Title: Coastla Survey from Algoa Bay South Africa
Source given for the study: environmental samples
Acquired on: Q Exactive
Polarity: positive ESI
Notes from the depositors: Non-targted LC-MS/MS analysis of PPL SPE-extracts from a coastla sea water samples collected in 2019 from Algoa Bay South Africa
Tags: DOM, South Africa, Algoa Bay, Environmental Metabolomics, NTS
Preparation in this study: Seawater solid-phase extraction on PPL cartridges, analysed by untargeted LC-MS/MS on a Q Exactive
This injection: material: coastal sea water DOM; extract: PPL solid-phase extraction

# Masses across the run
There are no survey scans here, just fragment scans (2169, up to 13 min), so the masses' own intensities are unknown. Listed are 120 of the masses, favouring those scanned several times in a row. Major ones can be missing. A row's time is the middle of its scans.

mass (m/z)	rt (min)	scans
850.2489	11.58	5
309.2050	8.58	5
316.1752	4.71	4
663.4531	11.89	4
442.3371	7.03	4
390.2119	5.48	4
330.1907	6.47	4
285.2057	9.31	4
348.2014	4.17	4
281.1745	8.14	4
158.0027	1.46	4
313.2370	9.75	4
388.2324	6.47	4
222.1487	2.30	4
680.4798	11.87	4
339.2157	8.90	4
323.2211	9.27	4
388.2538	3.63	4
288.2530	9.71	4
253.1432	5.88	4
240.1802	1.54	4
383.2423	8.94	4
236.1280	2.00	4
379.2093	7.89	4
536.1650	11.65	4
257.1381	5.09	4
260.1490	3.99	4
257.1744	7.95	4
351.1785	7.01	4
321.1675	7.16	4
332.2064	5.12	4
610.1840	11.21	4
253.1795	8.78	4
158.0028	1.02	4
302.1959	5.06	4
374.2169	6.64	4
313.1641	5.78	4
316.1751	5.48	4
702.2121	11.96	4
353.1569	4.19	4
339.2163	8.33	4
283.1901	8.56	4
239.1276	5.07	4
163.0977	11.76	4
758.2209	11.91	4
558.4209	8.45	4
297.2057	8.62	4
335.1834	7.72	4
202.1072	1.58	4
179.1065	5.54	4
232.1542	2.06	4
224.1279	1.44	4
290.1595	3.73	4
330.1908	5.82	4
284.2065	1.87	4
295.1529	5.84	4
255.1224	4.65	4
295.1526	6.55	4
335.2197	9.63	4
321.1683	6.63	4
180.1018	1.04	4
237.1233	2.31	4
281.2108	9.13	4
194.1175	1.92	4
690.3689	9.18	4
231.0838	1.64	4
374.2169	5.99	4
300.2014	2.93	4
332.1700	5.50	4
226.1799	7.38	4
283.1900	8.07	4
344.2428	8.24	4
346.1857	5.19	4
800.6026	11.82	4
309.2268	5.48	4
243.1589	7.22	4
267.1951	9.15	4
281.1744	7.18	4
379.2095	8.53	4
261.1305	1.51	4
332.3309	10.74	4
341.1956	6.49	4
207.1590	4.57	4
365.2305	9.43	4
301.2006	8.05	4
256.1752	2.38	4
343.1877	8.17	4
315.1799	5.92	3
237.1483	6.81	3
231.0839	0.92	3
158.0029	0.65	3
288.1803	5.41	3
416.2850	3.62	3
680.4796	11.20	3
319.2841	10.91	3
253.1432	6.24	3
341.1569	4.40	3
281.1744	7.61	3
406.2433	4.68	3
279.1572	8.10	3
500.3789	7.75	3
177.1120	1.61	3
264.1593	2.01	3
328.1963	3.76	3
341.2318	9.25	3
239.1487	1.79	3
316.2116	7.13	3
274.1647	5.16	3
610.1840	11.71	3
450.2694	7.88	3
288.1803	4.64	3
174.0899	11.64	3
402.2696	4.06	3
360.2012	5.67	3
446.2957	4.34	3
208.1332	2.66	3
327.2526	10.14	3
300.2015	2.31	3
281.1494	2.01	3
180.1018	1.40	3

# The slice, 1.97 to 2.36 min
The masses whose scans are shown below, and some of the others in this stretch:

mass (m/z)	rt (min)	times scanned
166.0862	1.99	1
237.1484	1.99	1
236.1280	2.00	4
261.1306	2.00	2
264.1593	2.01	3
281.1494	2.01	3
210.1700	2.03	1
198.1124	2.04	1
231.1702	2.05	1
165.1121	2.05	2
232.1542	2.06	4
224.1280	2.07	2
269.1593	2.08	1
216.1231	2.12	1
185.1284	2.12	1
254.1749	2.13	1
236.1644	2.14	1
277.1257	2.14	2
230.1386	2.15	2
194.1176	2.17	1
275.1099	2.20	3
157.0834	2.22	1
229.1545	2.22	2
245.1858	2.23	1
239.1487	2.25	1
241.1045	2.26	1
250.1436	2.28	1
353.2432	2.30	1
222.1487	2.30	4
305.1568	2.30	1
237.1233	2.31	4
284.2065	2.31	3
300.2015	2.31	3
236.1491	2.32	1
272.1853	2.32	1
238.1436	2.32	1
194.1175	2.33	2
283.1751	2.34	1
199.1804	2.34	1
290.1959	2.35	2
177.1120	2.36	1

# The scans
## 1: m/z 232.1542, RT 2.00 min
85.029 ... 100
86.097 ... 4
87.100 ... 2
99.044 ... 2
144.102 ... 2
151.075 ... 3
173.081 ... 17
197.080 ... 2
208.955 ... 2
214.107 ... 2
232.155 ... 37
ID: Level 3: CAR 4:0 | C11H21NO4 | [M+H]+.
Peak assignments: 85.029 = C4H5O2+; 173.081 = C8H13O4+; 232.155 = C11H22NO4+ (precursor)

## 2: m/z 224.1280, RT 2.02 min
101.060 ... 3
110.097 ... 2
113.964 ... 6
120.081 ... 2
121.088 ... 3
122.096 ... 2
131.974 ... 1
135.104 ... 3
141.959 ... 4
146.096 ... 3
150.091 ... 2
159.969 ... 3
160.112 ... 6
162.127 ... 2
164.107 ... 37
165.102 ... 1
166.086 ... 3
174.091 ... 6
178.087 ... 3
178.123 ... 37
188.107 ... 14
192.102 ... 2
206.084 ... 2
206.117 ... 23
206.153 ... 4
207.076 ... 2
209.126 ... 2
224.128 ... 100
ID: Composition C12H18NO3+; not identified further. (p = 1.00).
Peak assignments: 101.060 = C5H9O2+; 110.097 = C7H12N+; 120.081 = C8H10N+; 122.096 = C8H12N+; 146.096 = C10H12N+; 150.091 = C9H12NO+; 160.112 = C11H14N+; 162.127 = C11H16N+; 164.107 = C10H14NO+; 166.086 = C9H12NO2+; 174.091 = C11H12NO+; 178.087 = C10H12NO2+; 178.123 = C11H16NO+; 188.107 = C12H14NO+; 192.102 = C11H14NO2+; 206.117 = C12H16NO2+; 224.128 = C12H18NO3+ (precursor)

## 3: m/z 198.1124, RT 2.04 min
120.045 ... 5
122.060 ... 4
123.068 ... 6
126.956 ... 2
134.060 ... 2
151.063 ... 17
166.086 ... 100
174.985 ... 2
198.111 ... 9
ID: C10H16NO3+; most likely C10H15NO3 as [M+H]+. No structure assigned. (p = 0.98).
Peak assignments: 120.045 = C7H6NO+; 122.060 = C7H8NO+; 151.063 = C8H9NO2+•; 166.086 = C9H12NO2+; 198.111 = C10H16NO3+ (precursor)

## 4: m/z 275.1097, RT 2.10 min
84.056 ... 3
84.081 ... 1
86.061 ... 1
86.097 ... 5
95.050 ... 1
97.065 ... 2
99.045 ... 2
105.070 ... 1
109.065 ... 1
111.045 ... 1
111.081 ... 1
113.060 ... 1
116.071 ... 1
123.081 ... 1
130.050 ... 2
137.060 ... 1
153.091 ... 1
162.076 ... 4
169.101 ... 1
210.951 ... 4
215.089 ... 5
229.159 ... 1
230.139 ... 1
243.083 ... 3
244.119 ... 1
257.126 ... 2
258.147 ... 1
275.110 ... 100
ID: Mass differences fit C2H4O2 to 215.089. Fragments with one fitting formula: 169.101 C13H13+, 137.060 C8H9O2+, 113.060 C6H9O2+, 111.081 C7H11O+, 111.045 C6H7O2+, 109.065 C7H9O+, 105.070 C8H9+, 99.045 C5H7O2+, 97.065 C6H9O+, 95.050 C6H7O+, 84.056 C3H6N3+. No confident formula. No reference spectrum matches.

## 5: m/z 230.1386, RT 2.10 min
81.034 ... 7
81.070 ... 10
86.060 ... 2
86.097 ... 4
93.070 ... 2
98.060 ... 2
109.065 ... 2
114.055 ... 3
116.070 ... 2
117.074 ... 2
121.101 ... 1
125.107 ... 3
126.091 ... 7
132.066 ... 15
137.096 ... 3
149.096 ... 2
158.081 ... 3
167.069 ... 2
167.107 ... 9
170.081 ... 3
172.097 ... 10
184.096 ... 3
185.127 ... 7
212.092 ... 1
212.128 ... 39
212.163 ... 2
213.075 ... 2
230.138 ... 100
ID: Composition C11H20NO4+; not identified further. (p = 0.98).
Peak assignments: 81.034 = C5H5O+; 81.070 = C6H9+; 86.060 = C4H8NO+; 86.097 = C5H12N+; 93.070 = C7H9+; 98.060 = C5H8NO+; 109.065 = C7H9O+; 114.055 = C5H8NO2+; 116.070 = C5H10NO2+; 126.091 = C7H12NO+; 132.066 = C5H10NO3+; 149.096 = C10H13O+; 158.081 = C7H12NO3+; 167.107 = C10H15O2+; 170.081 = C8H12NO3+; 172.097 = C8H14NO3+; 212.128 = C11H18NO3+; 230.138 = C11H20NO4+ (precursor)

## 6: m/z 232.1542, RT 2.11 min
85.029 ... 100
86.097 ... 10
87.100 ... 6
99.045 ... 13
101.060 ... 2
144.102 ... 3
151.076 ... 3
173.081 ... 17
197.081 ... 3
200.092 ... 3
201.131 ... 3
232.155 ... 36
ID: Fragments are those of a acylcarnitine. Mass fits CAR 4:0, C11H21NO4, as [M+H]+.
Peak assignments: 85.029 = C4H5O2+; 86.097 = C5H12N+; 99.045 = C5H7O2+; 173.081 = C8H13O4+; 232.155 = C11H22NO4+ (precursor)

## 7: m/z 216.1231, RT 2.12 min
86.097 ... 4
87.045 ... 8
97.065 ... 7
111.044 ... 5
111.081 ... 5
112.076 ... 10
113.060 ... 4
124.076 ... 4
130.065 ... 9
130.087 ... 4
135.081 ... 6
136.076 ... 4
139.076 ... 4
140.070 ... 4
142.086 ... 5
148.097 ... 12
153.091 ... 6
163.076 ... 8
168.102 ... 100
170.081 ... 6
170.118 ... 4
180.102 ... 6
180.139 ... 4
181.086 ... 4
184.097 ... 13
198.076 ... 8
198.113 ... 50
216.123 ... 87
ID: Composition C10H18NO4+; not identified further. (p = 0.93).
Peak assignments: 87.045 = C4H7O2+; 97.065 = C6H9O+; 111.044 = C6H7O2+; 111.081 = C7H11O+; 112.076 = C6H10NO+; 113.060 = C6H9O2+; 130.065 = C9H8N+; 130.087 = C6H12NO2+; 135.081 = C9H11O+; 136.076 = C8H10NO+; 140.070 = C7H10NO2+; 142.086 = C7H12NO2+; 148.097 = C6H14NO3+; 153.091 = C9H13O2+; 163.076 = C10H11O2+; 168.102 = C9H14NO2+; 170.081 = C8H12NO3+; 170.118 = C9H16NO2+; 180.102 = C10H14NO2+; 184.097 = C9H14NO3+; 198.113 = C10H16NO3+; 216.123 = C10H18NO4+ (precursor)

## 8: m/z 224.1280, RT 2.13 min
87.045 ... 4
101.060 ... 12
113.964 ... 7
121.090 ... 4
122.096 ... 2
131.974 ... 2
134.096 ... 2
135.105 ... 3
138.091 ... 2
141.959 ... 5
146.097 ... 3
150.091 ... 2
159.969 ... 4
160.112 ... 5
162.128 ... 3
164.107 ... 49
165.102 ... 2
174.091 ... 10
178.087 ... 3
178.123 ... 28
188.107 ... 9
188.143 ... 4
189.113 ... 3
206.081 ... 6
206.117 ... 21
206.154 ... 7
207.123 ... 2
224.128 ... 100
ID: Composition C12H18NO3+; not identified further. (p = 1.00).
Peak assignments: 87.045 = C4H7O2+; 101.060 = C5H9O2+; 146.097 = C10H12N+; 150.091 = C9H12NO+; 160.112 = C11H14N+; 162.128 = C11H16N+; 164.107 = C10H14NO+; 174.091 = C11H12NO+; 178.087 = C10H12NO2+; 178.123 = C11H16NO+; 188.107 = C12H14NO+; 206.117 = C12H16NO2+; 224.128 = C12H18NO3+ (precursor)

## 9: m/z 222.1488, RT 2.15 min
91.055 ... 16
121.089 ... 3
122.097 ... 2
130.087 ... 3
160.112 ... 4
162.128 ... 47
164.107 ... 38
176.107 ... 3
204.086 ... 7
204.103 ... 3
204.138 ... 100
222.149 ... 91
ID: Composition C13H20NO2+; not identified further. (p = 1.00).
Peak assignments: 91.055 = C7H7+; 160.112 = C11H14N+; 162.128 = C11H16N+; 164.107 = C10H14NO+; 204.138 = C13H18NO+; 222.149 = C13H20NO2+ (precursor)

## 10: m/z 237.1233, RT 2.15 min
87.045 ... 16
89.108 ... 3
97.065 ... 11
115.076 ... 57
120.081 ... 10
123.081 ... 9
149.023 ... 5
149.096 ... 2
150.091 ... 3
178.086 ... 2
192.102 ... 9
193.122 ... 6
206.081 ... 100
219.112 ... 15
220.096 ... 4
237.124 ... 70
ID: Composition C12H17N2O3+; not identified further. (p = 1.00).
Peak assignments: 87.045 = C4H7O2+; 97.065 = C6H9O+; 115.076 = C6H11O2+; 120.081 = C8H10N+; 149.023 = C8H5O3+; 192.102 = C11H14NO2+; 206.081 = C11H12NO3+; 219.112 = C12H15N2O2+; 237.124 = C12H17N2O3+ (precursor)

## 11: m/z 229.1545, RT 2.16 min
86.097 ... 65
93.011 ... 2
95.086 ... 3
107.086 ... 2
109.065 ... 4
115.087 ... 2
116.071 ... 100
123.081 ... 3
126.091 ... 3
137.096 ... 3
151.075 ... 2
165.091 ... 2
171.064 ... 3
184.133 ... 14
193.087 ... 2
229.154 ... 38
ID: C11H21N2O3+; most likely C11H20N2O3 as [M+H]+. No structure assigned. (p = 0.94). Class: Carboxylic acids and derivatives.
Ranked candidates for C11H20N2O3 [M+H]+: 0.07 Leucylproline, CC(C)CC(N)C(=O)N1CCCC1C(=O)O; 0.06 H-Ile-Pro-OH, CCC(C)C(N)C(=O)N1CCCC1C(=O)O; 0.87 other
Peak assignments: 86.097 = C5H12N+; 116.071 = C5H10NO2+; 184.133 = C10H18NO2+; 229.154 = C11H21N2O3+ (precursor)

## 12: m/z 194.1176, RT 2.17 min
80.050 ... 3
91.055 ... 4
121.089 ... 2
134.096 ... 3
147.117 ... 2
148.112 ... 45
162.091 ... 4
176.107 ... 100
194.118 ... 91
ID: Composition C11H16NO2+; not identified further. (p = 0.99).
Peak assignments: 91.055 = C7H7+; 148.112 = C10H14N+; 162.091 = C10H12NO+; 176.107 = C11H14NO+; 194.118 = C11H16NO2+ (precursor)

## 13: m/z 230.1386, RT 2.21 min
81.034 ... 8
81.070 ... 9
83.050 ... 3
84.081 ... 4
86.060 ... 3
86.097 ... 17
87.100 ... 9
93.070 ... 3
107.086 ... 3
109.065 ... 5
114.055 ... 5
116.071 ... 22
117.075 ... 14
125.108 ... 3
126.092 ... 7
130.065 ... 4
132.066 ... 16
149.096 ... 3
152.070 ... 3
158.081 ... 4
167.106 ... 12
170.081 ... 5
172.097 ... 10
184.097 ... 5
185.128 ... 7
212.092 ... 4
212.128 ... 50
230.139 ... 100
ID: Composition C11H20NO4+; not identified further. (p = 0.98).
Peak assignments: 81.034 = C5H5O+; 81.070 = C6H9+; 83.050 = C5H7O+; 84.081 = C5H10N+; 86.060 = C4H8NO+; 86.097 = C5H12N+; 93.070 = C7H9+; 107.086 = C8H11+; 109.065 = C7H9O+; 114.055 = C5H8NO2+; 116.071 = C5H10NO2+; 126.092 = C7H12NO+; 130.065 = C9H8N+; 132.066 = C5H10NO3+; 149.096 = C10H13O+; 152.070 = C8H10NO2+; 158.081 = C7H12NO3+; 167.106 = C10H15O2+; 170.081 = C8H12NO3+; 172.097 = C8H14NO3+; 184.097 = C9H14NO3+; 212.128 = C11H18NO3+; 230.139 = C11H20NO4+ (precursor)

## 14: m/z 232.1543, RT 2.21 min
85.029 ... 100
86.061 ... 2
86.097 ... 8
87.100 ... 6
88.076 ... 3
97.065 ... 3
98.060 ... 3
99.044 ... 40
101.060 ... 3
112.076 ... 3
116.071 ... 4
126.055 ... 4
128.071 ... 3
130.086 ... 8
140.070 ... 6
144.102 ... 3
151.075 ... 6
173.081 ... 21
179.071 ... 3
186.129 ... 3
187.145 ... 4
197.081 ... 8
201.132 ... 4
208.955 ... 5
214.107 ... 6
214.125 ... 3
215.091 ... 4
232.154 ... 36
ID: Lipid: CAR 4:0 (C11H21NO4, [M+H]+).
Peak assignments: 85.029 = C4H5O2+; 86.097 = C5H12N+; 99.044 = C5H7O2+; 116.071 = C5H10NO2+; 130.086 = C6H12NO2+; 151.075 = C9H11O2+; 173.081 = C8H13O4+; 232.154 = C11H22NO4+ (precursor)

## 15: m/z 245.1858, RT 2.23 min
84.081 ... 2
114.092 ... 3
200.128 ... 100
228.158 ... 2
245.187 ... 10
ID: Composition C12H25N2O3+; not identified further. (p = 0.97).
Peak assignments: 200.128 = C10H18NO3+; 245.187 = C12H25N2O3+ (precursor)

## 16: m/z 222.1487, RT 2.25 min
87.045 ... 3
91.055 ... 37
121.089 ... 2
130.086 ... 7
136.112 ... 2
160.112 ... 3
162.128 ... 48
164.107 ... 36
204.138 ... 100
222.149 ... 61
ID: Composition C13H20NO2+; not identified further. (p = 1.00).
Peak assignments: 91.055 = C7H7+; 130.086 = C6H12NO2+; 162.128 = C11H16N+; 164.107 = C10H14NO+; 204.138 = C13H18NO+; 222.149 = C13H20NO2+ (precursor)

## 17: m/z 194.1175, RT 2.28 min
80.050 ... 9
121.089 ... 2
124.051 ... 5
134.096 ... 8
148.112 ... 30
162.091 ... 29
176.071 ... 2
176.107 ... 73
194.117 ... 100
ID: Composition C11H16NO2+; not identified further. (p = 0.99).
Peak assignments: 80.050 = C5H6N+; 134.096 = C9H12N+; 148.112 = C10H14N+; 162.091 = C10H12NO+; 176.107 = C11H14NO+; 194.117 = C11H16NO2+ (precursor)

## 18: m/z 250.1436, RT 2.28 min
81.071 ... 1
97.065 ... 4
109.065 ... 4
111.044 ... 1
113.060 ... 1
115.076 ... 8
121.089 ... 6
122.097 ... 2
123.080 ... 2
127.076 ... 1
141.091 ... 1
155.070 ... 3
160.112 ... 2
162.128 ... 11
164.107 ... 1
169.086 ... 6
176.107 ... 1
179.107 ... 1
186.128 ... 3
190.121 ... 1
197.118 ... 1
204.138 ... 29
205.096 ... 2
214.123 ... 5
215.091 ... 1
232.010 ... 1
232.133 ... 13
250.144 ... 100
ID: Composition C14H20NO3+; not identified further. (p = 0.99).
Peak assignments: 97.065 = C6H9O+; 109.065 = C7H9O+; 113.060 = C6H9O2+; 115.076 = C6H11O2+; 122.097 = C8H12N+; 141.091 = C8H13O2+; 155.070 = C8H11O3+; 160.112 = C11H14N+; 162.128 = C11H16N+; 164.107 = C10H14NO+; 169.086 = C9H13O3+; 186.128 = C13H16N+; 204.138 = C13H18NO+; 214.123 = C14H16NO+; 232.133 = C14H18NO2+; 250.144 = C14H20NO3+ (precursor)

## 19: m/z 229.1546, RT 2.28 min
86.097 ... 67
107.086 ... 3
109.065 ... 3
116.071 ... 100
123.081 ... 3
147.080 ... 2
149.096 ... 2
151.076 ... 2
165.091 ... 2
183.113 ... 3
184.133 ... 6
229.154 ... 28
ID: C11H21N2O3+; most likely C11H20N2O3 as [M+H]+. No structure assigned. (p = 0.97). Class: Carboxylic acids and derivatives.
Ranked candidates for C11H20N2O3 [M+H]+: 0.18 H-Ile-Pro-OH, CCC(C)C(N)C(=O)N1CCCC1C(=O)O; 0.14 Leucylproline, CC(C)CC(N)C(=O)N1CCCC1C(=O)O; 0.68 other
Peak assignments: 86.097 = C5H12N+; 116.071 = C5H10NO2+; 184.133 = C10H18NO2+; 229.154 = C11H21N2O3+ (precursor)

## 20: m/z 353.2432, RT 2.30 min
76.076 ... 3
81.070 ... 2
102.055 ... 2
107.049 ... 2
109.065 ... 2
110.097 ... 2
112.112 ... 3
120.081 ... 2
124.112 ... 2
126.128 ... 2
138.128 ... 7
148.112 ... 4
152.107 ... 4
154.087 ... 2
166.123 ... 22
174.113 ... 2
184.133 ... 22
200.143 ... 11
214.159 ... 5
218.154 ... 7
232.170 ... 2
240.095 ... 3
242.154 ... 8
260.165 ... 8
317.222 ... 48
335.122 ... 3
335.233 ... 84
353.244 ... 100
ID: C19H33N2O4+; most likely C19H32N2O4 as [M+H]+. No structure assigned. (p = 0.85).
Peak assignments: 138.128 = C9H16N+; 148.112 = C10H14N+; 152.107 = C9H14NO+; 166.123 = C10H16NO+; 184.133 = C10H18NO2+; 218.154 = C14H20NO+; 242.154 = C16H20NO+; 260.165 = C16H22NO2+; 317.222 = C19H29N2O2+; 335.233 = C19H31N2O3+; 353.244 = C19H33N2O4+ (precursor)

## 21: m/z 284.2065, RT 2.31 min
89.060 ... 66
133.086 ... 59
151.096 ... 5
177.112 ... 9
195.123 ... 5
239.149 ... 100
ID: C12H30NO6+; most likely C12H26O6 as [M+NH4]+. No structure assigned. (p = 0.92). Class: Organooxygen compounds.
Ranked candidates for C12H26O6 [M+NH4]+: 0.50 3,6,9,12,15-Pentaoxaheptadecan-1-ol, CCOCCOCCOCCOCCOCCO; 0.50 other
Peak assignments: 89.060 = C4H9O2+; 133.086 = C6H13O3+; 151.096 = C6H15O4+; 195.123 = C8H19O5+; 239.149 = C10H23O6+

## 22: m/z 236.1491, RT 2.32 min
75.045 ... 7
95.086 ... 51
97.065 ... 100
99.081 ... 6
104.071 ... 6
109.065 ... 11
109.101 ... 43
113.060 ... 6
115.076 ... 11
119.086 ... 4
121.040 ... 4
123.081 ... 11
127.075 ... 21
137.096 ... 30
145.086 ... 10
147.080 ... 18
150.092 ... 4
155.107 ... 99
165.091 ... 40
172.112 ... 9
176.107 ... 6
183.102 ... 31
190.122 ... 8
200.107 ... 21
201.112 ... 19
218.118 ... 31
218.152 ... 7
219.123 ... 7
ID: C10H22NO5+; most likely C10H18O5 as [M+NH4]+. No structure assigned. (p = 0.97).
Peak assignments: 75.045 = C3H7O2+; 95.086 = C7H11+; 97.065 = C6H9O+; 99.081 = C6H11O+; 109.065 = C7H9O+; 109.101 = C8H13+; 113.060 = C6H9O2+; 115.076 = C6H11O2+; 119.086 = C9H11+; 127.075 = C7H11O2+; 145.086 = C7H13O3+; 147.080 = C10H11O+; 150.092 = C9H12NO+; 155.107 = C9H15O2+; 165.091 = C10H13O2+; 183.102 = C10H15O3+; 201.112 = C10H17O4+

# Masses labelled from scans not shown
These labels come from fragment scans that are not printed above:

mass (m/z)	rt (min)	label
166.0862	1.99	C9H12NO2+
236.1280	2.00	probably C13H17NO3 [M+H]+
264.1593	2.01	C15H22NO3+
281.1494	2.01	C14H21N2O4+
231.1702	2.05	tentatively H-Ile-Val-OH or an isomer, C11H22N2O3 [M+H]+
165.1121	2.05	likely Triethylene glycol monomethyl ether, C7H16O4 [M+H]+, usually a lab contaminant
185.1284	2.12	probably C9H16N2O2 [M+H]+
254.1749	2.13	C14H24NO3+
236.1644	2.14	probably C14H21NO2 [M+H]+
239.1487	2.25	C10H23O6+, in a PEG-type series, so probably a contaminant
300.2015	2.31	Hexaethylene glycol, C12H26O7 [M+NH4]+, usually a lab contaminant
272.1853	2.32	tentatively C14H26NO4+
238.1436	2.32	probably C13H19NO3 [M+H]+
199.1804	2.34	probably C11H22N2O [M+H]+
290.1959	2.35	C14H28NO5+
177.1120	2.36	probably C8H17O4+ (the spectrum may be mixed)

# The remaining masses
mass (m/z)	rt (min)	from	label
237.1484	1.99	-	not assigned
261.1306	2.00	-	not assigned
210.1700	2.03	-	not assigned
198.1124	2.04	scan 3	probably C10H15NO3 [M+H]+
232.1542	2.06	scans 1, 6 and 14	CAR 4:0, C11H21NO4 [M+H]+
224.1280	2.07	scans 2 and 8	C12H18NO3+
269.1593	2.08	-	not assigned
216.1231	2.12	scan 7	C10H18NO4+
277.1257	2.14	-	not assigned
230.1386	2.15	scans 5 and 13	C11H20NO4+
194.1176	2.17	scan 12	C11H16NO2+
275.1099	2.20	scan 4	not assigned
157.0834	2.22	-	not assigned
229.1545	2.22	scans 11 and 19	probably C11H20N2O3 [M+H]+
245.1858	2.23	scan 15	C12H25N2O3+
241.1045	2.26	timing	probably [M+Na]+ of the molecule that gives 236.1491 (C10H18O5)
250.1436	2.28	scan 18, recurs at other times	C14H20NO3+ (perhaps background, or a peak's tail)
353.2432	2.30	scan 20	probably C19H32N2O4 [M+H]+
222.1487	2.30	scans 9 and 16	C13H20NO2+
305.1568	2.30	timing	probably [M+Na]+ of the molecule that gives 300.2015 (Hexaethylene glycol), usually a lab contaminant
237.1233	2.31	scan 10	C12H17N2O3+
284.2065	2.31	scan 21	probably C12H26O6 [M+NH4]+, in a PEG-type series, so probably a contaminant
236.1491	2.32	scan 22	probably C10H18O5 [M+NH4]+
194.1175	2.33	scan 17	C11H16NO2+
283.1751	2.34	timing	probably [M+H]+ of the molecule that gives 300.2015 (Hexaethylene glycol), usually a lab contaminant

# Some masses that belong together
- At 2.31 min, 3 masses probably come from one molecule, Hexaethylene glycol (C12H26O7), usually a lab contaminant: 300.2015 [M+NH4]+, 283.1751 [M+H]+ and 305.1568 [M+Na]+.
- At 2.32 min, 2 masses probably come from one molecule, C10H18O5: 236.1491 [M+NH4]+ and 241.1045 [M+Na]+.